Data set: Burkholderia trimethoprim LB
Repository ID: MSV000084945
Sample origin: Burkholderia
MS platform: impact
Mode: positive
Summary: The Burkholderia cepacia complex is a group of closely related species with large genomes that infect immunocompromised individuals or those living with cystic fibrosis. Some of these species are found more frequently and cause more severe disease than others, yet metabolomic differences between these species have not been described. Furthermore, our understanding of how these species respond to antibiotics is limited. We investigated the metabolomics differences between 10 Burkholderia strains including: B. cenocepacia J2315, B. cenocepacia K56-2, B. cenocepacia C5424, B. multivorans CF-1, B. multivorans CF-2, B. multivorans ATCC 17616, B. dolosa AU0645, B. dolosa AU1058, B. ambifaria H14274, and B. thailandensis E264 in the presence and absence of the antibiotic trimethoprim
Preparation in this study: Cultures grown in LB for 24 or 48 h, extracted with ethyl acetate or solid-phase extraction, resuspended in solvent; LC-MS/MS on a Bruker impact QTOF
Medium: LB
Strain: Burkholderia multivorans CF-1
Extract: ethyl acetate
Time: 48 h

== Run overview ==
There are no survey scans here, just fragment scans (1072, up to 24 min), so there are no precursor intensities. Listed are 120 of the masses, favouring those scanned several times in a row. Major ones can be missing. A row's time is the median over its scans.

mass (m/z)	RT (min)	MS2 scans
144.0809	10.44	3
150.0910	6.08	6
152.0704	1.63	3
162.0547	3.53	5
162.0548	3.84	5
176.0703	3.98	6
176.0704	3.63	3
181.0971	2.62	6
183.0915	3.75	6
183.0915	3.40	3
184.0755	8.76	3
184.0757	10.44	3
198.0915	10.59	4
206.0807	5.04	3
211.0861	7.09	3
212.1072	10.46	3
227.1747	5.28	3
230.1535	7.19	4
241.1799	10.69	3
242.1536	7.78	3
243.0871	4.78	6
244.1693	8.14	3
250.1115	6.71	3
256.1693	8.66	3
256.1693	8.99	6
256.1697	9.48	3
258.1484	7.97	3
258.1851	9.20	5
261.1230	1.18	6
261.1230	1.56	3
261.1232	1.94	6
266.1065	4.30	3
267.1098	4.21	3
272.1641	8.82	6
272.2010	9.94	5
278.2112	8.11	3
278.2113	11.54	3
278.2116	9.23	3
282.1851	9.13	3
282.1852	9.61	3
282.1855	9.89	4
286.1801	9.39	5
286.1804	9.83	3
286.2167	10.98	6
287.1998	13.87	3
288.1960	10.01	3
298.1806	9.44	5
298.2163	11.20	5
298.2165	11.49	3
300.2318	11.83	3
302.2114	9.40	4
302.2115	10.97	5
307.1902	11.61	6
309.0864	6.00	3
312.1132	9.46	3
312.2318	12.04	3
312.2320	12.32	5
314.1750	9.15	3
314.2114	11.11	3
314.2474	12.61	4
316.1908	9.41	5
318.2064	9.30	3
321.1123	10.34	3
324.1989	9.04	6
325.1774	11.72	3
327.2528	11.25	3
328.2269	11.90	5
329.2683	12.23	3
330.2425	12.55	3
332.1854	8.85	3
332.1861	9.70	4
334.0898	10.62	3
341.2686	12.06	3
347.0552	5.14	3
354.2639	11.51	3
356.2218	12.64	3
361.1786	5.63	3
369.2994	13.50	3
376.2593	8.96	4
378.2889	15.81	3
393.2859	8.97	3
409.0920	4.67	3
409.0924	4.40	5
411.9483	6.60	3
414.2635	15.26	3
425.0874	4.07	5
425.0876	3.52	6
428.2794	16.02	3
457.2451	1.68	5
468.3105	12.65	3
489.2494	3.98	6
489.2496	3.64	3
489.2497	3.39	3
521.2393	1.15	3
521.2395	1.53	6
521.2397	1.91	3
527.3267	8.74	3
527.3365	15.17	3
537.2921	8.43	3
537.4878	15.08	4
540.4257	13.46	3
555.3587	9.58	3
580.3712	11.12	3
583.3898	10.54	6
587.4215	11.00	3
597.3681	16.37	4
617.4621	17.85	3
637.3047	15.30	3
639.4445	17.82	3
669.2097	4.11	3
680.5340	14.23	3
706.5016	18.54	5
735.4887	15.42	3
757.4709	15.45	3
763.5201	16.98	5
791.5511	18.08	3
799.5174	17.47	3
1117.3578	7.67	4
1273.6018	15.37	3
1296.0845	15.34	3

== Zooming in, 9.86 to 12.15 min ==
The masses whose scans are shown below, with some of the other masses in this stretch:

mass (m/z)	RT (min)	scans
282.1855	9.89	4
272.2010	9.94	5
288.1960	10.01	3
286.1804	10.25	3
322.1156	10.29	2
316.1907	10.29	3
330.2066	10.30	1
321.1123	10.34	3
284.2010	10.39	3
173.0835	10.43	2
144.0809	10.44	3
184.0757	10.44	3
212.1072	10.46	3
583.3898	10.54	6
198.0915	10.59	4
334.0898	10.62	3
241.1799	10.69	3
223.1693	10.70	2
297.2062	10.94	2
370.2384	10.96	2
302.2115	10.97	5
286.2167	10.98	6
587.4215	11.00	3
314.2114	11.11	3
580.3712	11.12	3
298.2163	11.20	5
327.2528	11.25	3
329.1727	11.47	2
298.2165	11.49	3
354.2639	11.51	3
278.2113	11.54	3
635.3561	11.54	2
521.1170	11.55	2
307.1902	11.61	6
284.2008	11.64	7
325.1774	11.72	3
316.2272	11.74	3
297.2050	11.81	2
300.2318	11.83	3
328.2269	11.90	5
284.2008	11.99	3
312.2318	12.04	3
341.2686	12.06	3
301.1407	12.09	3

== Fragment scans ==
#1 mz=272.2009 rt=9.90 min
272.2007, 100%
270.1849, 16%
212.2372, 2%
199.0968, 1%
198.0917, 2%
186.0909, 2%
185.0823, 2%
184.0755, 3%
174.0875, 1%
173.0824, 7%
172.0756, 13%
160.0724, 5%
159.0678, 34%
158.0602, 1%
[M+H]+ of C18H25NO; probably 2-Nonylquinolin-4(1h)-One, CCCCCCCCCc1cc(=O)c2ccccc2[nH]1 or a near isomer. Class: Quinolines and derivatives.
Peak assignments:
272.2007: C18H26NO+ (precursor)
186.0909: C12H12NO+ (loss of C6H14)
173.0824: C11H11NO+•
172.0756: C11H10NO+ (loss of C7H16)
159.0678: C10H9NO+•
Structure candidates for C18H25NO [M+H]+, most likely first:
40% 2-Nonylquinolin-4(1h)-One, CCCCCCCCCc1cc(=O)c2ccccc2[nH]1
4% 3-methyl-2-octyl-1H-quinolin-4-one, CCCCCCCCc1[nH]c2ccccc2c(=O)c1C
56% something else

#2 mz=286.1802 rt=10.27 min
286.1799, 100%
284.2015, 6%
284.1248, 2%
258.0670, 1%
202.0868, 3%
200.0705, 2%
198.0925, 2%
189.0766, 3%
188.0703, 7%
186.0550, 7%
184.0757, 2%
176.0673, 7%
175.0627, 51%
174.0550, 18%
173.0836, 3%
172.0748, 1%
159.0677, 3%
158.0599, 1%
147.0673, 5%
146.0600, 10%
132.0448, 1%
[M+H]+ of C18H23NO2; best candidate, uncertain: 1-hydroxy-2-(non-1-en-1-yl)quinolin-4-one, CCCCCCCC=Cc1cc(=O)c2ccccc2n1O.
Peak assignments:
286.1799: C18H24NO2+ (precursor)
202.0868: C12H12NO2+ (loss of C6H12)
200.0705: C12H10NO2+ (loss of C6H14)
188.0703: C11H10NO2+ (loss of C7H14)
186.0550: C11H8NO2+ (loss of C7H16)
175.0627: C10H9NO2+•
174.0550: C10H8NO2+ (loss of C8H16)
147.0673: C9H9NO+•
146.0600: C9H8NO+ (loss of C9H16O)
Structure candidates for C18H23NO2 [M+H]+, most likely first:
58% 1-hydroxy-2-(non-1-en-1-yl)quinolin-4-one, CCCCCCCC=Cc1cc(=O)c2ccccc2n1O
13% CCCCCC=CCc1c(C)c(O)c2ccccc2[n+]1[O-]
29% something else

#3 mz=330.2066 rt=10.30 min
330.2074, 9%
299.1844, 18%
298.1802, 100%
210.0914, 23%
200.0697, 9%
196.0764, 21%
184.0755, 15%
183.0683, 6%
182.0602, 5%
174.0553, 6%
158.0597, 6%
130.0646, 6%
Ion C20H28NO3+, likely [M+H]+ of C20H27NO3; structure open.
Peak assignments:
330.2074: C20H28NO3+ (precursor)
298.1802: C19H24NO2+ (loss of CH4O)
200.0697: C12H10NO2+ (loss of C8H18O)
184.0755: C12H10NO+ (loss of C8H18O2)
174.0553: C10H8NO2+ (loss of C10H20O)
158.0597: C10H8NO+ (loss of C10H20O2)
130.0646: C9H8N+
Structure candidates for C20H27NO3 [M+H]+, most likely first:
7% CCCCCCCCCc1[nH]c2ccccc2c(=O)c1C(=O)OC (in silico)
5% CCCCCCCCCC(=O)c1c(C(=O)OC)[nH]c2ccccc12 (in silico)
88% something else

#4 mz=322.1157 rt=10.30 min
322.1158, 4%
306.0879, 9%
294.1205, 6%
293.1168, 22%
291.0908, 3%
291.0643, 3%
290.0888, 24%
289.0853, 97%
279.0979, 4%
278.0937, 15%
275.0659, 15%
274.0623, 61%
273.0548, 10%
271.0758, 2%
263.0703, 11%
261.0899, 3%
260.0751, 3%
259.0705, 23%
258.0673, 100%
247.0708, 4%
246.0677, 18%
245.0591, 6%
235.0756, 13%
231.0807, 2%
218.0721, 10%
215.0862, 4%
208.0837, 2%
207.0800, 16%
Ion C20H17O4+, likely [M+H]+ of C20H16O4; structure open. The selected precursor is its M+1 isotope peak.

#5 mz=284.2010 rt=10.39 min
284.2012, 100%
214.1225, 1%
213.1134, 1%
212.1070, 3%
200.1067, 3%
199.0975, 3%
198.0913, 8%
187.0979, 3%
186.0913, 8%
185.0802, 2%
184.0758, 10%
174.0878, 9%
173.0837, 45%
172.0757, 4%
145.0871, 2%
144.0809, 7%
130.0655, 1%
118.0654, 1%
[M+H]+ of C19H25NO; best candidate, uncertain: 3-methyl-2-[(E)-non-2-enyl]-1H-quinolin-4-one, CCCCCCC=CCc1[nH]c2ccccc2c(=O)c1C. Class: Quinolines and derivatives.
Peak assignments:
284.2012: C19H26NO+ (precursor)
212.1070: C14H14NO+ (loss of C5H12)
200.1067: C13H14NO+ (loss of C6H12)
198.0913: C13H12NO+ (loss of C6H14)
186.0913: C12H12NO+ (loss of C7H14)
184.0758: C12H10NO+ (loss of C7H16)
173.0837: C11H11NO+•
172.0757: C11H10NO+ (loss of C8H16)
144.0809: C10H10N+ (loss of C9H16O)
Structure candidates for C19H25NO [M+H]+, most likely first:
62% 3-methyl-2-[(E)-non-2-enyl]-1H-quinolin-4-one, CCCCCCC=CCc1[nH]c2ccccc2c(=O)c1C
6% 2-methyl-3-[(Z)-non-2-enyl]-1H-quinolin-4-one, CCCCCCC=CCc1c(C)[nH]c2ccccc2c1=O
32% something else

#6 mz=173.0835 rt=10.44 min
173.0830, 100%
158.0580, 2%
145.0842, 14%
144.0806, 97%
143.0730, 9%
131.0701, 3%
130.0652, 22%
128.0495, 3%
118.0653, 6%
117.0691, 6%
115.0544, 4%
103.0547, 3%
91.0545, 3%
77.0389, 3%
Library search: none. No confident formula. Low-mass fragments fit 144.0806 C10H10N+, 130.0652 C9H8N+, 118.0653 C8H8N+, 117.0691 C9H9+.

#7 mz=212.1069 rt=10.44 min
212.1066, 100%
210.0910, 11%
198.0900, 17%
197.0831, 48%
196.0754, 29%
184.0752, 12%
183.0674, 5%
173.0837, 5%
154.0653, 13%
Ion C14H14NO+, likely [M+H]+ of C14H13NO; structure open.
Peak assignments:
212.1066: C14H14NO+ (precursor)
197.0831: C13H11NO+•
196.0754: C13H10NO+ (loss of CH4)
184.0752: C12H10NO+ (loss of C2H4)
183.0674: C12H9NO+•
173.0837: C11H11NO+•
154.0653: C11H8N+ (loss of C3H6O)

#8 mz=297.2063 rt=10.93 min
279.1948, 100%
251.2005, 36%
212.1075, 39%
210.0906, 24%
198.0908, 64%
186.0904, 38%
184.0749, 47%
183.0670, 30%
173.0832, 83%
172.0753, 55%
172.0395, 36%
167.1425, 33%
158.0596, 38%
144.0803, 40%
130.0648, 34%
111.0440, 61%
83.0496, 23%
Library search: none. No confident formula. Mass differences fit H2O to 279.1948, CH2O2 to 251.2005. Low-mass fragments fit 144.0803 C10H10N+, 130.0648 C9H8N+, 111.0440 C6H7O2+, 83.0496 C5H7O+.

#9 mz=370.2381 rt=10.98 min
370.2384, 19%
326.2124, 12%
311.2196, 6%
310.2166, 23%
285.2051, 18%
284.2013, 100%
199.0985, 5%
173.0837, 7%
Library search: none. Formula candidates: C23H32NO3+ 0.58. Top candidate: [M+H]+ of C23H31NO3. Assuming C23H32NO3+: fragment formulas: 326.2124 C21H28NO2+, 310.2166 C21H28NO+, 284.2013 C19H26NO+. Mass differences fit C2H4O2 to 310.2166.

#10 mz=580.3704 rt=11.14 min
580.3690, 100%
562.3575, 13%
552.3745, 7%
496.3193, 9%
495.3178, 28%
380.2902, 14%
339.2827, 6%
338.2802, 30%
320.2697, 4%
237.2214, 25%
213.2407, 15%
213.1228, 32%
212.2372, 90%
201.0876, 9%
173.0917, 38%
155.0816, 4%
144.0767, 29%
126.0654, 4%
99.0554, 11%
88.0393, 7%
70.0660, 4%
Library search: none. Formula candidates: C29H50N5O7+ 0.82. Top candidate: [M+H]+ of C29H49N5O7. Assuming C29H50N5O7+: peaks explained: 562.3575 C29H48N5O6+, 552.3745 C28H50N5O6+, 495.3178 C25H43N4O6+, 380.2902 C21H38N3O3+, 338.2802 C19H36N3O2+, 320.2697 C19H34N3O+, 237.2214 C16H29O+, 213.1228 C10H17N2O3+, 212.2372 C14H30N+, 201.0876 C8H13N2O4+, 173.0917 C7H13N2O3+, 155.0816 C7H11N2O2+, 144.0767 C5H10N3O2+, 126.0654 C5H8N3O+, 99.0554 C4H7N2O+, 88.0393 C3H6NO2+, 70.0660 C4H8N+.

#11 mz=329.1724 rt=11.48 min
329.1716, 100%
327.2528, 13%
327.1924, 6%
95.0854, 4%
The ion is C18H26NaO4+. Another ion of the same compound would help confirm this.

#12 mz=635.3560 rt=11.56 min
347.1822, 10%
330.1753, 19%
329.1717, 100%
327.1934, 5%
Tentative composition C36H52NaO8+.
Peak assignments:
347.1822: C18H28NaO5+
329.1717: C18H26NaO4+
327.1934: C19H28NaO3+

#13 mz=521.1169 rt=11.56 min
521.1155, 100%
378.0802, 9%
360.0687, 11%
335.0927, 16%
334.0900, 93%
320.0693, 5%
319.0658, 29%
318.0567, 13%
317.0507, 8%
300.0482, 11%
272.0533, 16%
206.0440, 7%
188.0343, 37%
Tentative composition C30H21N2O5S+.
Peak assignments:
521.1155: C30H21N2O5S+ (precursor)
378.0802: C21H16NO4S+ (loss of C9H5NO)
360.0687: C21H14NO3S+ (loss of C9H7NO2)
334.0900: C20H16NO2S+ (loss of C10H5NO3)
319.0658: C19H13NO2S+•
318.0567: C19H12NO2S+
300.0482: C19H10NOS+
272.0533: C18H10NS+
206.0440: C10H8NO4+
188.0343: C10H6NO3+

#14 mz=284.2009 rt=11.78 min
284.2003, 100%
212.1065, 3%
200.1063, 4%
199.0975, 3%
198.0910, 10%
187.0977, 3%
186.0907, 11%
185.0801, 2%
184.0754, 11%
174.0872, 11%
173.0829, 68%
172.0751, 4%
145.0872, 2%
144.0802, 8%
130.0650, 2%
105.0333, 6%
[M+H]+ of C19H25NO; best candidate, uncertain: 3-methyl-2-[(E)-non-2-enyl]-1H-quinolin-4-one, CCCCCCC=CCc1[nH]c2ccccc2c(=O)c1C. Class: Quinolines and derivatives.
Peak assignments:
284.2003: C19H26NO+ (precursor)
212.1065: C14H14NO+ (loss of C5H12)
200.1063: C13H14NO+ (loss of C6H12)
198.0910: C13H12NO+ (loss of C6H14)
186.0907: C12H12NO+ (loss of C7H14)
184.0754: C12H10NO+ (loss of C7H16)
173.0829: C11H11NO+•
172.0751: C11H10NO+ (loss of C8H16)
144.0802: C10H10N+ (loss of C9H16O)
105.0333: C7H5O+ (loss of C12H21N)
Structure candidates for C19H25NO [M+H]+, most likely first:
62% 3-methyl-2-[(E)-non-2-enyl]-1H-quinolin-4-one, CCCCCCC=CCc1[nH]c2ccccc2c(=O)c1C
6% 2-methyl-3-[(Z)-non-2-enyl]-1H-quinolin-4-one, CCCCCCC=CCc1c(C)[nH]c2ccccc2c1=O
32% something else

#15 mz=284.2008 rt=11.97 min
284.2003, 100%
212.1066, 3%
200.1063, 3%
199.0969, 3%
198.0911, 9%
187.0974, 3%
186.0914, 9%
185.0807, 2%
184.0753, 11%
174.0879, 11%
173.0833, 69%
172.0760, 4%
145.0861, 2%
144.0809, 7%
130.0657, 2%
[M+H]+ of C19H25NO; best candidate, uncertain: 3-methyl-2-[(E)-non-2-enyl]-1H-quinolin-4-one, CCCCCCC=CCc1[nH]c2ccccc2c(=O)c1C. Class: Quinolines and derivatives.
Peak assignments:
284.2003: C19H26NO+ (precursor)
212.1066: C14H14NO+ (loss of C5H12)
200.1063: C13H14NO+ (loss of C6H12)
198.0911: C13H12NO+ (loss of C6H14)
186.0914: C12H12NO+ (loss of C7H14)
184.0753: C12H10NO+ (loss of C7H16)
173.0833: C11H11NO+•
172.0760: C11H10NO+ (loss of C8H16)
144.0809: C10H10N+ (loss of C9H16O)
Structure candidates for C19H25NO [M+H]+, most likely first:
62% 3-methyl-2-[(E)-non-2-enyl]-1H-quinolin-4-one, CCCCCCC=CCc1[nH]c2ccccc2c(=O)c1C
6% 2-methyl-3-[(Z)-non-2-enyl]-1H-quinolin-4-one, CCCCCCC=CCc1c(C)[nH]c2ccccc2c1=O
32% something else

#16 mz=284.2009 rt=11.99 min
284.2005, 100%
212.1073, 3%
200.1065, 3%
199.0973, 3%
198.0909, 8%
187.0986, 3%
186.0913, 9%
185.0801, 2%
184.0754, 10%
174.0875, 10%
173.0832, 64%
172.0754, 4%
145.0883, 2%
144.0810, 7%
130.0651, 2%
[M+H]+ of C19H25NO; best candidate, uncertain: 3-methyl-2-[(E)-non-2-enyl]-1H-quinolin-4-one, CCCCCCC=CCc1[nH]c2ccccc2c(=O)c1C. Class: Quinolines and derivatives.
Peak assignments:
284.2005: C19H26NO+ (precursor)
212.1073: C14H14NO+ (loss of C5H12)
200.1065: C13H14NO+ (loss of C6H12)
198.0909: C13H12NO+ (loss of C6H14)
186.0913: C12H12NO+ (loss of C7H14)
184.0754: C12H10NO+ (loss of C7H16)
173.0832: C11H11NO+•
172.0754: C11H10NO+ (loss of C8H16)
144.0810: C10H10N+ (loss of C9H16O)
Structure candidates for C19H25NO [M+H]+, most likely first:
62% 3-methyl-2-[(E)-non-2-enyl]-1H-quinolin-4-one, CCCCCCC=CCc1[nH]c2ccccc2c(=O)c1C
6% 2-methyl-3-[(Z)-non-2-enyl]-1H-quinolin-4-one, CCCCCCC=CCc1c(C)[nH]c2ccccc2c1=O
32% something else

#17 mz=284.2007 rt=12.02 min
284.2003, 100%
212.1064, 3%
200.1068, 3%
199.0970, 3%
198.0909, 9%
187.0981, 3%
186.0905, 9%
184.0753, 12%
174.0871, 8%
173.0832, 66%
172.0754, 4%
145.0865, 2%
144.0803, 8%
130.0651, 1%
[M+H]+ of C19H25NO; best candidate, uncertain: 3-methyl-2-[(E)-non-2-enyl]-1H-quinolin-4-one, CCCCCCC=CCc1[nH]c2ccccc2c(=O)c1C. Class: Quinolines and derivatives.
Peak assignments:
284.2003: C19H26NO+ (precursor)
212.1064: C14H14NO+ (loss of C5H12)
200.1068: C13H14NO+ (loss of C6H12)
198.0909: C13H12NO+ (loss of C6H14)
186.0905: C12H12NO+ (loss of C7H14)
184.0753: C12H10NO+ (loss of C7H16)
173.0832: C11H11NO+•
172.0754: C11H10NO+ (loss of C8H16)
144.0803: C10H10N+ (loss of C9H16O)
Structure candidates for C19H25NO [M+H]+, most likely first:
62% 3-methyl-2-[(E)-non-2-enyl]-1H-quinolin-4-one, CCCCCCC=CCc1[nH]c2ccccc2c(=O)c1C
6% 2-methyl-3-[(Z)-non-2-enyl]-1H-quinolin-4-one, CCCCCCC=CCc1c(C)[nH]c2ccccc2c1=O
32% something else

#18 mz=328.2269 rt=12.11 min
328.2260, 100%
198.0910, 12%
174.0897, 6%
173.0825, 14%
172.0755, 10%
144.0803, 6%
Tentative composition C21H30NO2+. Class: Quinolines and derivatives.
Peak assignments:
328.2260: C21H30NO2+ (precursor)
198.0910: C13H12NO+ (loss of C8H18O)
173.0825: C11H11NO+•
172.0755: C11H10NO+ (loss of C10H20O)
144.0803: C10H10N+ (loss of C11H20O2)

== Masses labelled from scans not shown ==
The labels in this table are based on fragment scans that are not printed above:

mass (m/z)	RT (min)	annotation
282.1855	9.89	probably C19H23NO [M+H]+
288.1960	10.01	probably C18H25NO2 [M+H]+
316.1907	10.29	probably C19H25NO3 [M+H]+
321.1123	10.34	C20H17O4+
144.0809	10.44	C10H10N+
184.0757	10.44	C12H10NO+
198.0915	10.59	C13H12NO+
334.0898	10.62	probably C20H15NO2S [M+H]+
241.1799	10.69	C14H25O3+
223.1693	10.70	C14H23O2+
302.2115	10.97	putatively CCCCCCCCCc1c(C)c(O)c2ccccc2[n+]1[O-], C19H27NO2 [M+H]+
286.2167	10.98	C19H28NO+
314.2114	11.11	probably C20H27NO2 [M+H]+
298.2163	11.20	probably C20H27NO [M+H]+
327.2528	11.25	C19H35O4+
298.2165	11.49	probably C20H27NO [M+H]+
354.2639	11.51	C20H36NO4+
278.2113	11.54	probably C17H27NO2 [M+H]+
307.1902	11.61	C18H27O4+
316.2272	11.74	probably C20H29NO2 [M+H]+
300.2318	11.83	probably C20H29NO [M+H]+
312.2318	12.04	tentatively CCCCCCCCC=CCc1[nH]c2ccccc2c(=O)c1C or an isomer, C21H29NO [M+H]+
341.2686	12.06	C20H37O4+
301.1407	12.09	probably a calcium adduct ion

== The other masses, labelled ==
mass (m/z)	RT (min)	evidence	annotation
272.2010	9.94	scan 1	likely 2-Nonylquinolin-4(1h)-One or an isomer, C18H25NO [M+H]+
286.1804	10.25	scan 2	tentatively 1-hydroxy-2-(non-1-en-1-yl)quinolin-4-one, C18H23NO2 [M+H]+
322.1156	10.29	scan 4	perhaps an isotope peak of C20H17O4+
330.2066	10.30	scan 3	probably C20H27NO3 [M+H]+
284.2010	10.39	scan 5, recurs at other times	tentatively 3-methyl-2-[(E)-non-2-enyl]-1H-quinolin-4-one, C19H25NO [M+H]+ (perhaps background, or a peak's tail)
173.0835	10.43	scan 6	unknown
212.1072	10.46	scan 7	probably C14H13NO [M+H]+
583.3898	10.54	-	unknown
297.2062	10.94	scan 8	unknown
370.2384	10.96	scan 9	unknown
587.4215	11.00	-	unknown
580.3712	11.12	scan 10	unknown
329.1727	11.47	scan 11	probably C18H26NaO4+
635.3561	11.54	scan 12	tentatively C36H52NaO8+
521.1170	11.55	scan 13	tentatively C30H21N2O5S+
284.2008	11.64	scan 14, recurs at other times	tentatively 3-methyl-2-[(E)-non-2-enyl]-1H-quinolin-4-one, C19H25NO [M+H]+ (perhaps background, or a peak's tail)
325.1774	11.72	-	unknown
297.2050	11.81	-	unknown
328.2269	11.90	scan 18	tentatively C21H30NO2+
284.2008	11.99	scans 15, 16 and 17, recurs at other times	tentatively 3-methyl-2-[(E)-non-2-enyl]-1H-quinolin-4-one, C19H25NO [M+H]+ (perhaps background, or a peak's tail)